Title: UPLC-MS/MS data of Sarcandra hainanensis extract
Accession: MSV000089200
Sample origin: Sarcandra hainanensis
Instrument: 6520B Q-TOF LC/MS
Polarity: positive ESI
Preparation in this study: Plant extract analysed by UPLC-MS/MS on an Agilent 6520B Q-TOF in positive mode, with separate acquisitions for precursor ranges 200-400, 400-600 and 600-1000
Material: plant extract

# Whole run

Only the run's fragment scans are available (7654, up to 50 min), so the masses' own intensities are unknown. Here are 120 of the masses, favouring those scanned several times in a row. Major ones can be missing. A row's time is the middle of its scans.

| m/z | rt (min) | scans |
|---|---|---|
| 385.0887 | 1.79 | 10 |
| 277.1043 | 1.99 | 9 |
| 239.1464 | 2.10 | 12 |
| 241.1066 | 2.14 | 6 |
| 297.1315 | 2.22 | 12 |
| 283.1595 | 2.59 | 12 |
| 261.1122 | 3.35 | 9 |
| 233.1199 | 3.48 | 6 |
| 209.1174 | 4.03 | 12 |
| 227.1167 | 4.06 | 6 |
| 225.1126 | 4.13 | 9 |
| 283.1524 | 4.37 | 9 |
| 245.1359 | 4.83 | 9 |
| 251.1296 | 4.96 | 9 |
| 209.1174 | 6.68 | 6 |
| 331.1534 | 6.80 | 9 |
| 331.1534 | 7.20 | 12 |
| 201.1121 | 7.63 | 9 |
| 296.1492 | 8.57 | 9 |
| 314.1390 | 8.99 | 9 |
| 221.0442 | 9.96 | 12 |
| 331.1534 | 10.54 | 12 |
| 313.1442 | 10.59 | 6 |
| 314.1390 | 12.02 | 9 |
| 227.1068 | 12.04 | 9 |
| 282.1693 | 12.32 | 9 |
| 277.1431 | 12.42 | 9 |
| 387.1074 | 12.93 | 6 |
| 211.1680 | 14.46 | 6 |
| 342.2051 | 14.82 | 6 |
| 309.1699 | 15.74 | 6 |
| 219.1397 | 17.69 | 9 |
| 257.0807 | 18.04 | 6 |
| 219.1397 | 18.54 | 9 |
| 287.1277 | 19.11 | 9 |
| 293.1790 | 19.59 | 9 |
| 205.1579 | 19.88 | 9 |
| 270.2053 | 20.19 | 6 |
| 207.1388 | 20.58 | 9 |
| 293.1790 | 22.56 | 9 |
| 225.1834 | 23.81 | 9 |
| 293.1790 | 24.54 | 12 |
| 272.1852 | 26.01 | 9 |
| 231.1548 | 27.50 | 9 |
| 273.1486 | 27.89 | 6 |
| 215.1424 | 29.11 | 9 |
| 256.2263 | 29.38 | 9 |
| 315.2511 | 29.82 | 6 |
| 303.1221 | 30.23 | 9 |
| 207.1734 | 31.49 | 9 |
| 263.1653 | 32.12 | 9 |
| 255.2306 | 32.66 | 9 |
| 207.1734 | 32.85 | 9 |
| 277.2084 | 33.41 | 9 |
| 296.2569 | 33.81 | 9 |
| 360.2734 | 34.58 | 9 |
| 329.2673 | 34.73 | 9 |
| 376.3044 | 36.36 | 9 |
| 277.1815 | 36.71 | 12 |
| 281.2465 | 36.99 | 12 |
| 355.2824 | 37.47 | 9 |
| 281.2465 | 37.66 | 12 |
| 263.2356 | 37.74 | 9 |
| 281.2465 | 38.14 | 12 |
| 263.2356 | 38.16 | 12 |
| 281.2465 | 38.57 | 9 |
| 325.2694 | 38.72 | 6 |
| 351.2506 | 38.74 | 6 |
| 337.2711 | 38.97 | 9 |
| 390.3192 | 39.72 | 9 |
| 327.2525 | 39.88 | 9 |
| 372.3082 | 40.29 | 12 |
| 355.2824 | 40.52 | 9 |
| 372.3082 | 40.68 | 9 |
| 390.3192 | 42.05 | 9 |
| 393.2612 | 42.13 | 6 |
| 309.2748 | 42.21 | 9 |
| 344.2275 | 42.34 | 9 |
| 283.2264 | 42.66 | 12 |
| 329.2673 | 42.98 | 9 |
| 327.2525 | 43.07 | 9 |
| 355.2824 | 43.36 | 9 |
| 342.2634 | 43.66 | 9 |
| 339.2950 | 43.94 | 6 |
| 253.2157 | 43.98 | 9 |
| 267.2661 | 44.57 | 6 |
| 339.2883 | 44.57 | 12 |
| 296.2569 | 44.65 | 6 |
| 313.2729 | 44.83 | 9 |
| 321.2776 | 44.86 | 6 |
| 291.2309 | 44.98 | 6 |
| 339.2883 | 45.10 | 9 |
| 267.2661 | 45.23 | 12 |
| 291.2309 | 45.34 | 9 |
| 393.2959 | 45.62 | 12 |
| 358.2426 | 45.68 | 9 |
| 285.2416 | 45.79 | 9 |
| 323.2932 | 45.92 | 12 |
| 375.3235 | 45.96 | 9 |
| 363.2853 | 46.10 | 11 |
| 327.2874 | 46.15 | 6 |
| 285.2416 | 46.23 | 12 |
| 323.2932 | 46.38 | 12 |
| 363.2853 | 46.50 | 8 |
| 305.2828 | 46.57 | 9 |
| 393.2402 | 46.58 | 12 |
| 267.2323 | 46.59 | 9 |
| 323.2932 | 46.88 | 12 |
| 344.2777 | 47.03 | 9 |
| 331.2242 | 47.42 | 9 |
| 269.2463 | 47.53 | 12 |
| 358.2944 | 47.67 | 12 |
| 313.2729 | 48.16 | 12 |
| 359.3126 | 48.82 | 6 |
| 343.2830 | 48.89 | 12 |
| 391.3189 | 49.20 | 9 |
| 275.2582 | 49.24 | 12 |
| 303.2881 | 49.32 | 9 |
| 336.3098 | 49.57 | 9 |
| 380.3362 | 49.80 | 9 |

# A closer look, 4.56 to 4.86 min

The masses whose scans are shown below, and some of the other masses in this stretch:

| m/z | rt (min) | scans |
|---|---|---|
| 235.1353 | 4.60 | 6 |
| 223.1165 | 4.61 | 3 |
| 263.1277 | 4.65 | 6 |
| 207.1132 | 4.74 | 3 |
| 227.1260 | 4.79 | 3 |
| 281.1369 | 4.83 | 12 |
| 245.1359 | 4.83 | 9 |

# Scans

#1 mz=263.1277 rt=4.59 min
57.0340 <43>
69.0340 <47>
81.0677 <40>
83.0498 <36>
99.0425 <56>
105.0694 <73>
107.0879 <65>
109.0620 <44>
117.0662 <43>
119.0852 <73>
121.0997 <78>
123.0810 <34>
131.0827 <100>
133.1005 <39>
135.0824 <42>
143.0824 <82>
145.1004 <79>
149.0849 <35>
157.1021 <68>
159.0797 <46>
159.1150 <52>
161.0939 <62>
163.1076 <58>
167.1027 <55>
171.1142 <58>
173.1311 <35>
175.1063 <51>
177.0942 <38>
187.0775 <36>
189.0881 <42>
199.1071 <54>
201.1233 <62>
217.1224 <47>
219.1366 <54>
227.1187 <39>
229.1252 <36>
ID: The ion is C15H19O4+. Some main peaks are unassigned, so the spectrum may be mixed.

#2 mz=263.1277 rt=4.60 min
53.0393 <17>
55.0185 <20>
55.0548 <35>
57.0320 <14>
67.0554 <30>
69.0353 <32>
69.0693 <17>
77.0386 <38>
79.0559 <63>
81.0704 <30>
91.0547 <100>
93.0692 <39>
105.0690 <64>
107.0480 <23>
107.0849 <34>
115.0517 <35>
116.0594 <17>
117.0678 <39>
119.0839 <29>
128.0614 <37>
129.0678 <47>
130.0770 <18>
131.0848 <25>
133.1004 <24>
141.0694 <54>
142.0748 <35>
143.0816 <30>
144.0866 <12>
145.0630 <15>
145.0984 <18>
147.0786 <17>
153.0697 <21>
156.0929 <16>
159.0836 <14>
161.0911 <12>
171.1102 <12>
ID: Ion C15H19O4+, likely [M+H]+ of C15H18O4; structure open. Confidence 0.94. Likely class: Prenol lipids.
Annotated peaks:
  153.0697 C12H9+
  147.0786 C10H11O+
  145.0630 C10H9O+
  141.0694 C11H9+
  119.0839 C9H11+
  117.0678 C9H9+
  107.0849 C8H11+
  107.0480 C7H7O+
  105.0690 C8H9+
  93.0692 C7H9+
  91.0547 C7H7+
  81.0704 C6H9+
  77.0386 C6H5+
  69.0693 C5H9+
  67.0554 C5H7+
  57.0320 C3H5O+
  55.0548 C4H7+
  55.0185 C3H3O+
  53.0393 C4H5+

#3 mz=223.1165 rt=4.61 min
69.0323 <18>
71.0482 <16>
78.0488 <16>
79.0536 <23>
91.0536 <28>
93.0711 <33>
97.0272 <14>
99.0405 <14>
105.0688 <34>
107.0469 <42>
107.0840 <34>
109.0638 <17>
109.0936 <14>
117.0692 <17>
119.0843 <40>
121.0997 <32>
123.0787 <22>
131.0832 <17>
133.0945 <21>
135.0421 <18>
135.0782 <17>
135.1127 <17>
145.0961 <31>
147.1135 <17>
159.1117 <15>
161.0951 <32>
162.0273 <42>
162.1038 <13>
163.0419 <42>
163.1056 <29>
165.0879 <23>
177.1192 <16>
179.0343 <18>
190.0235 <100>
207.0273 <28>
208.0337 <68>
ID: No confident formula. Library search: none.

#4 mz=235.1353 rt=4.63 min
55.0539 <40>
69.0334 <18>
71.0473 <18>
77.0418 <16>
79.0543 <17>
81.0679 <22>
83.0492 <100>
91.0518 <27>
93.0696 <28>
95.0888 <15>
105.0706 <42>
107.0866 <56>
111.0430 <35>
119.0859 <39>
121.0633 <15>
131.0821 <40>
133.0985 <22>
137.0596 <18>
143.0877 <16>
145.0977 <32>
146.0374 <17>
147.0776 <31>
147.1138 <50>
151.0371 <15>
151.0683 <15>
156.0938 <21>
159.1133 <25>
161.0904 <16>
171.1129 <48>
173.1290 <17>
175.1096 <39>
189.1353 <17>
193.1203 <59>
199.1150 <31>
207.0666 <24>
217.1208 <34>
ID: Losses from the precursor: 2 H2O to 199.1150. Low-mass fragments fit 119.0859 C9H11+, 107.0866 C8H11+, 55.0539 C4H7+. No confident formula. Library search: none.

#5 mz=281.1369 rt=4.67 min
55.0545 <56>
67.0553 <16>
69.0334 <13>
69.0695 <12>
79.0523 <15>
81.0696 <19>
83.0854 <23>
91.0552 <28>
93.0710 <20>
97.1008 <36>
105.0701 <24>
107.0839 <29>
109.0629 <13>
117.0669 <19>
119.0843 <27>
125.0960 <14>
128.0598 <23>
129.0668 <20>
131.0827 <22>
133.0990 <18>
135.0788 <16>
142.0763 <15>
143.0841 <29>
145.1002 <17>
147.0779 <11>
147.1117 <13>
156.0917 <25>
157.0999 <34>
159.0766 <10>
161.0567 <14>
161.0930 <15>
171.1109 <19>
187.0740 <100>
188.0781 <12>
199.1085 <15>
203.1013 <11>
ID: Ion C15H21O5+, likely [M+H]+ of C15H20O5; structure open. Confidence 0.78.
Annotated peaks:
  187.0740 C12H11O2+
  157.0999 C12H13+
  143.0841 C11H11+
  135.0788 C9H11O+
  125.0960 C8H13O+
  119.0843 C9H11+
  109.0629 C7H9O+
  107.0839 C8H11+
  105.0701 C8H9+
  97.1008 C7H13+
  93.0710 C7H9+
  91.0552 C7H7+
  83.0854 C6H11+
  81.0696 C6H9+
  79.0523 C6H7+
  69.0695 C5H9+
  69.0334 C4H5O+
  67.0553 C5H7+
  55.0545 C4H7+

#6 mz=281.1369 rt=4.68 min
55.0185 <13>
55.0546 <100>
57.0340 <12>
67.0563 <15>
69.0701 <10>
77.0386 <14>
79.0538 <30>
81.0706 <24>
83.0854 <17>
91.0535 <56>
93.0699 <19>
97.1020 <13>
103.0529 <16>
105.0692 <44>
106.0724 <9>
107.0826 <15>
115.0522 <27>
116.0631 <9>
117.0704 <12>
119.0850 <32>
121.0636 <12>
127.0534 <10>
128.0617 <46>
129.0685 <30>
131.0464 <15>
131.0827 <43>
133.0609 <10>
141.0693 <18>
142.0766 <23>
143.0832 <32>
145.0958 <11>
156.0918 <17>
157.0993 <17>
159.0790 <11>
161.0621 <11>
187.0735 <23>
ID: Ion C15H21O5+, likely [M+H]+ of C15H20O5; structure open. Confidence 0.96. Likely class: Prenol lipids.
Annotated peaks:
  187.0735 C12H11O2+
  159.0790 C11H11O+
  157.0993 C12H13+
  141.0693 C11H9+
  127.0534 C10H7+
  121.0636 C8H9O+
  119.0850 C9H11+
  117.0704 C9H9+
  115.0522 C9H7+
  105.0692 C8H9+
  103.0529 C8H7+
  97.1020 C7H13+
  93.0699 C7H9+
  91.0535 C7H7+
  83.0854 C6H11+
  81.0706 C6H9+
  79.0538 C6H7+
  77.0386 C6H5+
  69.0701 C5H9+
  57.0340 C3H5O+
  55.0546 C4H7+
  55.0185 C3H3O+
Structure candidates for C15H20O5 [M+H]+, most likely first:
  Artemisitene, C=C1C(=O)OC2OC3(C)CCC4C(C)CCC1C24OO3 0.25
  none of these 0.75

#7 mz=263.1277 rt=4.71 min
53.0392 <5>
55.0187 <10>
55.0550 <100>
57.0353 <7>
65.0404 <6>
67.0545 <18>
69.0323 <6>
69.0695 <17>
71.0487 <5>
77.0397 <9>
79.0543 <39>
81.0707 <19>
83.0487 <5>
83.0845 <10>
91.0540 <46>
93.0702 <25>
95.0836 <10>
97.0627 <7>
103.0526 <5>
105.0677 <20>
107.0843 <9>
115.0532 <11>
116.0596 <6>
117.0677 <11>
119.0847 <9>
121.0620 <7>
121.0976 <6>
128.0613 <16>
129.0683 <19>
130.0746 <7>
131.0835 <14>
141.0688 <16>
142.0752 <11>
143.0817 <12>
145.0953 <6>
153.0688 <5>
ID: Ion C15H19O4+, likely [M+H]+ of C15H18O4; structure open. Confidence 0.93. Likely class: Prenol lipids.
Annotated peaks:
  153.0688 C12H9+
  141.0688 C11H9+
  119.0847 C9H11+
  117.0677 C9H9+
  115.0532 C9H7+
  107.0843 C8H11+
  103.0526 C8H7+
  97.0627 C6H9O+
  95.0836 C7H11+
  93.0702 C7H9+
  91.0540 C7H7+
  83.0845 C6H11+
  83.0487 C5H7O+
  81.0707 C6H9+
  79.0543 C6H7+
  77.0397 C6H5+
  71.0487 C4H7O+
  69.0695 C5H9+
  69.0323 C4H5O+
  67.0545 C5H7+
  55.0550 C4H7+
  55.0187 C3H3O+
  53.0392 C4H5+

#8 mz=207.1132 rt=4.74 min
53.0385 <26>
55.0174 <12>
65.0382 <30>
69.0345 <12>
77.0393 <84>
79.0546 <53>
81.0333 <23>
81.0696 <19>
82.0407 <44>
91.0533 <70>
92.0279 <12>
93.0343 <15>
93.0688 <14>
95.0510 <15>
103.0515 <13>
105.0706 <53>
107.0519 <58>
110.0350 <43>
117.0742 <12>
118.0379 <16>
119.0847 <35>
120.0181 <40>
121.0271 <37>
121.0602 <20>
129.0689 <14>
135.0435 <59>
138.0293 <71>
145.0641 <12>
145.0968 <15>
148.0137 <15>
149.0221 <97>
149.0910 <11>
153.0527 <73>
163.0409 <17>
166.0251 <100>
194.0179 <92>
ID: Low-mass fragments fit 81.0696 C6H9+, 79.0546 C6H7+, 69.0345 C4H5O+, 65.0382 C5H5+, 55.0174 C3H3O+, 53.0385 C4H5+. No confident formula. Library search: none.

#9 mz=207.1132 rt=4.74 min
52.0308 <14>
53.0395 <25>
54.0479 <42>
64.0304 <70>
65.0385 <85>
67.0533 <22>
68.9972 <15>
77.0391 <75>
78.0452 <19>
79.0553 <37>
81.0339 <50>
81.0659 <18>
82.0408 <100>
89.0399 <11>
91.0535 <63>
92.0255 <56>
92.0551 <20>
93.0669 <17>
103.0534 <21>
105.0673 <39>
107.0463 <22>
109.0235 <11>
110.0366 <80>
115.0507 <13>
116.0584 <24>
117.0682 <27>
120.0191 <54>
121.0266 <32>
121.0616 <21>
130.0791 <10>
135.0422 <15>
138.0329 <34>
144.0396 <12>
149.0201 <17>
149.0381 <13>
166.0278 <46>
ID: Low-mass fragments fit 79.0553 C6H7+, 77.0391 C6H5+, 65.0385 C5H5+, 53.0395 C4H5+. Ranked ion formulas (unconfirmed): C11H15N2O2+ 0.25. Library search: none.

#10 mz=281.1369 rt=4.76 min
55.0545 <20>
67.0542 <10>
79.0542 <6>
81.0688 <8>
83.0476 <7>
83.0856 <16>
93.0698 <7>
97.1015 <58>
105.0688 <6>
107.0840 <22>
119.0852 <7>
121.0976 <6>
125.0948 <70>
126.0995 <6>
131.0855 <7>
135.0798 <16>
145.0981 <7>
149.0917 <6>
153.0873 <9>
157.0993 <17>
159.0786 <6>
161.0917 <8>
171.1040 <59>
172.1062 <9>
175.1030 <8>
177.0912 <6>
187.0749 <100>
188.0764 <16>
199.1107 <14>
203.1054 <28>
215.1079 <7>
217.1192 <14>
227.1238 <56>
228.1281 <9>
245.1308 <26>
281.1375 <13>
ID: Ion C15H21O5+, likely [M+H]+ of C15H20O5; structure open. Confidence 0.75.
Annotated peaks:
  281.1375 C15H21O5+ (precursor)
  217.1192 C14H17O2+ loss of CH2O2 + H2O
  203.1054 C13H15O2+ loss of C2H6O3
  199.1107 C14H15O+
  187.0749 C12H11O2+
  177.0912 C11H13O2+
  159.0786 C11H11O+
  157.0993 C12H13+
  135.0798 C9H11O+
  125.0948 C8H13O+
  119.0852 C9H11+
  107.0840 C8H11+
  105.0688 C8H9+
  97.1015 C7H13+
  93.0698 C7H9+
  83.0856 C6H11+
  83.0476 C5H7O+
  81.0688 C6H9+
  79.0542 C6H7+
  67.0542 C5H7+
  55.0545 C4H7+

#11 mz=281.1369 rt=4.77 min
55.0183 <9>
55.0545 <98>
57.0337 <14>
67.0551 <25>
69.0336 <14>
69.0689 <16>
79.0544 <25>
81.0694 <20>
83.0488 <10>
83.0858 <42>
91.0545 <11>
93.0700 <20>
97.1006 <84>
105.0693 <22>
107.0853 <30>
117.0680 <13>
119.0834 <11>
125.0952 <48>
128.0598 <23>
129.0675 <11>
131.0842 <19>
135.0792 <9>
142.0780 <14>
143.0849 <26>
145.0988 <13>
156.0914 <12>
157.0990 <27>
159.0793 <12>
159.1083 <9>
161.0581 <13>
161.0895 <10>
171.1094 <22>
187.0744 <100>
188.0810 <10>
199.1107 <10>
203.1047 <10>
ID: Ion C15H21O5+, likely [M+H]+ of C15H20O5; structure open. Confidence 0.78.
Annotated peaks:
  203.1047 C13H15O2+ loss of C2H6O3
  199.1107 C14H15O+
  187.0744 C12H11O2+
  161.0581 C10H9O2+
  159.0793 C11H11O+
  157.0990 C12H13+
  143.0849 C11H11+
  135.0792 C9H11O+
  125.0952 C8H13O+
  119.0834 C9H11+
  117.0680 C9H9+
  107.0853 C8H11+
  105.0693 C8H9+
  97.1006 C7H13+
  93.0700 C7H9+
  91.0545 C7H7+
  83.0858 C6H11+
  83.0488 C5H7O+
  81.0694 C6H9+
  79.0544 C6H7+
  69.0689 C5H9+
  69.0336 C4H5O+
  67.0551 C5H7+
  57.0337 C3H5O+
  55.0545 C4H7+
  55.0183 C3H3O+

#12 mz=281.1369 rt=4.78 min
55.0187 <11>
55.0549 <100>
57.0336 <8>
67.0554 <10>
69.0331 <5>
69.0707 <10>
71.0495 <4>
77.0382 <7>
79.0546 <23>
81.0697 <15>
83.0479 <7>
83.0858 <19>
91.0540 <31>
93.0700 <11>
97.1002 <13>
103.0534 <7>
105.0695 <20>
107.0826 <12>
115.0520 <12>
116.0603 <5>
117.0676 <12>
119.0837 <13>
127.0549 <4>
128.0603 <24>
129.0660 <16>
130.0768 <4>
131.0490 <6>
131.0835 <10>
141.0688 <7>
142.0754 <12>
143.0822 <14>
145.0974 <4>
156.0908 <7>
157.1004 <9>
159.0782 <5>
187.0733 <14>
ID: Ion C15H21O5+, likely [M+H]+ of C15H20O5; structure open. Confidence 0.95. Likely class: Prenol lipids.
Annotated peaks:
  187.0733 C12H11O2+
  159.0782 C11H11O+
  157.1004 C12H13+
  141.0688 C11H9+
  131.0490 C9H7O+
  127.0549 C10H7+
  119.0837 C9H11+
  105.0695 C8H9+
  103.0534 C8H7+
  97.1002 C7H13+
  93.0700 C7H9+
  91.0540 C7H7+
  83.0858 C6H11+
  83.0479 C5H7O+
  81.0697 C6H9+
  79.0546 C6H7+
  77.0382 C6H5+
  71.0495 C4H7O+
  69.0707 C5H9+
  69.0331 C4H5O+
  67.0554 C5H7+
  57.0336 C3H5O+
  55.0549 C4H7+
  55.0187 C3H3O+
Structure candidates for C15H20O5 [M+H]+, most likely first:
  Artemisitene, C=C1C(=O)OC2OC3(C)CCC4C(C)CCC1C24OO3 0.25
  none of these 0.75

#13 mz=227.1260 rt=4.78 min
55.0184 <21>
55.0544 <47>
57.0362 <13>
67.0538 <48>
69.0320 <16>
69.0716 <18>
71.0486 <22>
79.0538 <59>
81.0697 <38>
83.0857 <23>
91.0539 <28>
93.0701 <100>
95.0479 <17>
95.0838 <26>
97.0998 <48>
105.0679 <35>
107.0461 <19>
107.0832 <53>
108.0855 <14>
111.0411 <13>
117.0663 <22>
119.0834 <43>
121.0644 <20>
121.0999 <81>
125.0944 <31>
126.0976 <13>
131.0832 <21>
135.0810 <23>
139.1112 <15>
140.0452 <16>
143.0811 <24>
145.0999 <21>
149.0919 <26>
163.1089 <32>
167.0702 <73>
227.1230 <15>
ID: Ion C12H19O4+, likely [M+H]+ of C12H18O4; structure open. Confidence 0.83.
Annotated peaks:
  167.0702 C9H11O3+ loss of C3H8O
  139.1112 C9H15O+ loss of C3H4O3
  135.0810 C9H11O+ loss of C3H8O3
  125.0944 C8H13O+
  121.0644 C8H9O+
  119.0834 C9H11+
  105.0679 C8H9+
  97.0998 C7H13+
  95.0838 C7H11+
  95.0479 C6H7O+
  93.0701 C7H9+
  91.0539 C7H7+
  83.0857 C6H11+
  81.0697 C6H9+
  79.0538 C6H7+
  71.0486 C4H7O+
  69.0320 C4H5O+
  67.0538 C5H7+
  55.0544 C4H7+
  55.0184 C3H3O+

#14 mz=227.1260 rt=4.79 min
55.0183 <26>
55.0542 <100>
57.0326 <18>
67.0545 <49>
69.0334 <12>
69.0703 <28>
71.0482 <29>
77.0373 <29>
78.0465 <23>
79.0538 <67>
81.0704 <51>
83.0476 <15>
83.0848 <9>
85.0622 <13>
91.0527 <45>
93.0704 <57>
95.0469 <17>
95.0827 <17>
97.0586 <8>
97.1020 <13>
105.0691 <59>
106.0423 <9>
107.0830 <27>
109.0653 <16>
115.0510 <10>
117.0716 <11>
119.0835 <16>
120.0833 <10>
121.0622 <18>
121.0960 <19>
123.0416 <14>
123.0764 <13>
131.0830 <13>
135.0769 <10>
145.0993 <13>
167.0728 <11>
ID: The ion is C12H19O4+. Confidence 0.99.
Annotated peaks:
  119.0835 C9H11+
  109.0653 C7H9O+
  105.0691 C8H9+
  97.1020 C7H13+
  93.0704 C7H9+
  91.0527 C7H7+
  83.0848 C6H11+
  83.0476 C5H7O+
  81.0704 C6H9+
  79.0538 C6H7+
  77.0373 C6H5+
  71.0482 C4H7O+
  69.0703 C5H9+
  69.0334 C4H5O+
  67.0545 C5H7+
  57.0326 C3H5O+
  55.0542 C4H7+
  55.0183 C3H3O+

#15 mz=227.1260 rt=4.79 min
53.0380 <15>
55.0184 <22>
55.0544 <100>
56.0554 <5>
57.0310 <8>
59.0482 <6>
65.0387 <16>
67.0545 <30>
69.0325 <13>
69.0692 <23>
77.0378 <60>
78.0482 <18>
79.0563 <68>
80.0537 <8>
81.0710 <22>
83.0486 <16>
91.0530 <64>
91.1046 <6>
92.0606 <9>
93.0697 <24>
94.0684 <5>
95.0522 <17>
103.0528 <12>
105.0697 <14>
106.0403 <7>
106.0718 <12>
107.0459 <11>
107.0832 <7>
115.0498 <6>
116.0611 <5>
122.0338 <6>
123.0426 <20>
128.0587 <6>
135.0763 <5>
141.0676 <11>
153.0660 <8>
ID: Ion C12H19O4+, likely [M+H]+ of C12H18O4; structure open. Confidence 0.84.
Annotated peaks:
  123.0426 C7H7O2+
  105.0697 C8H9+
  103.0528 C8H7+
  93.0697 C7H9+
  91.0530 C7H7+
  83.0486 C5H7O+
  81.0710 C6H9+
  77.0378 C6H5+
  69.0692 C5H9+
  69.0325 C4H5O+
  67.0545 C5H7+
  65.0387 C5H5+
  59.0482 C3H7O+
  55.0544 C4H7+
  55.0184 C3H3O+
  53.0380 C4H5+

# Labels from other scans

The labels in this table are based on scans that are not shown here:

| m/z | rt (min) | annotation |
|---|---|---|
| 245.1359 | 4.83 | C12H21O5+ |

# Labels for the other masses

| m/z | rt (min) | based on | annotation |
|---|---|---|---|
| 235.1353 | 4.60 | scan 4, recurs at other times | unlabelled (perhaps background, or a peak's tail) |
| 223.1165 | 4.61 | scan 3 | unlabelled |
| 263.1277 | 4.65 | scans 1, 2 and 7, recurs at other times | probably C15H18O4 [M+H]+ (perhaps background, or a peak's tail) |
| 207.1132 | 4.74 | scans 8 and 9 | unlabelled |
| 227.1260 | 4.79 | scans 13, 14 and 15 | probably C12H18O4 [M+H]+ |
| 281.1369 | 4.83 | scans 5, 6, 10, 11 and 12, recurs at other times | probably C15H20O5 [M+H]+ (perhaps background, or a peak's tail) |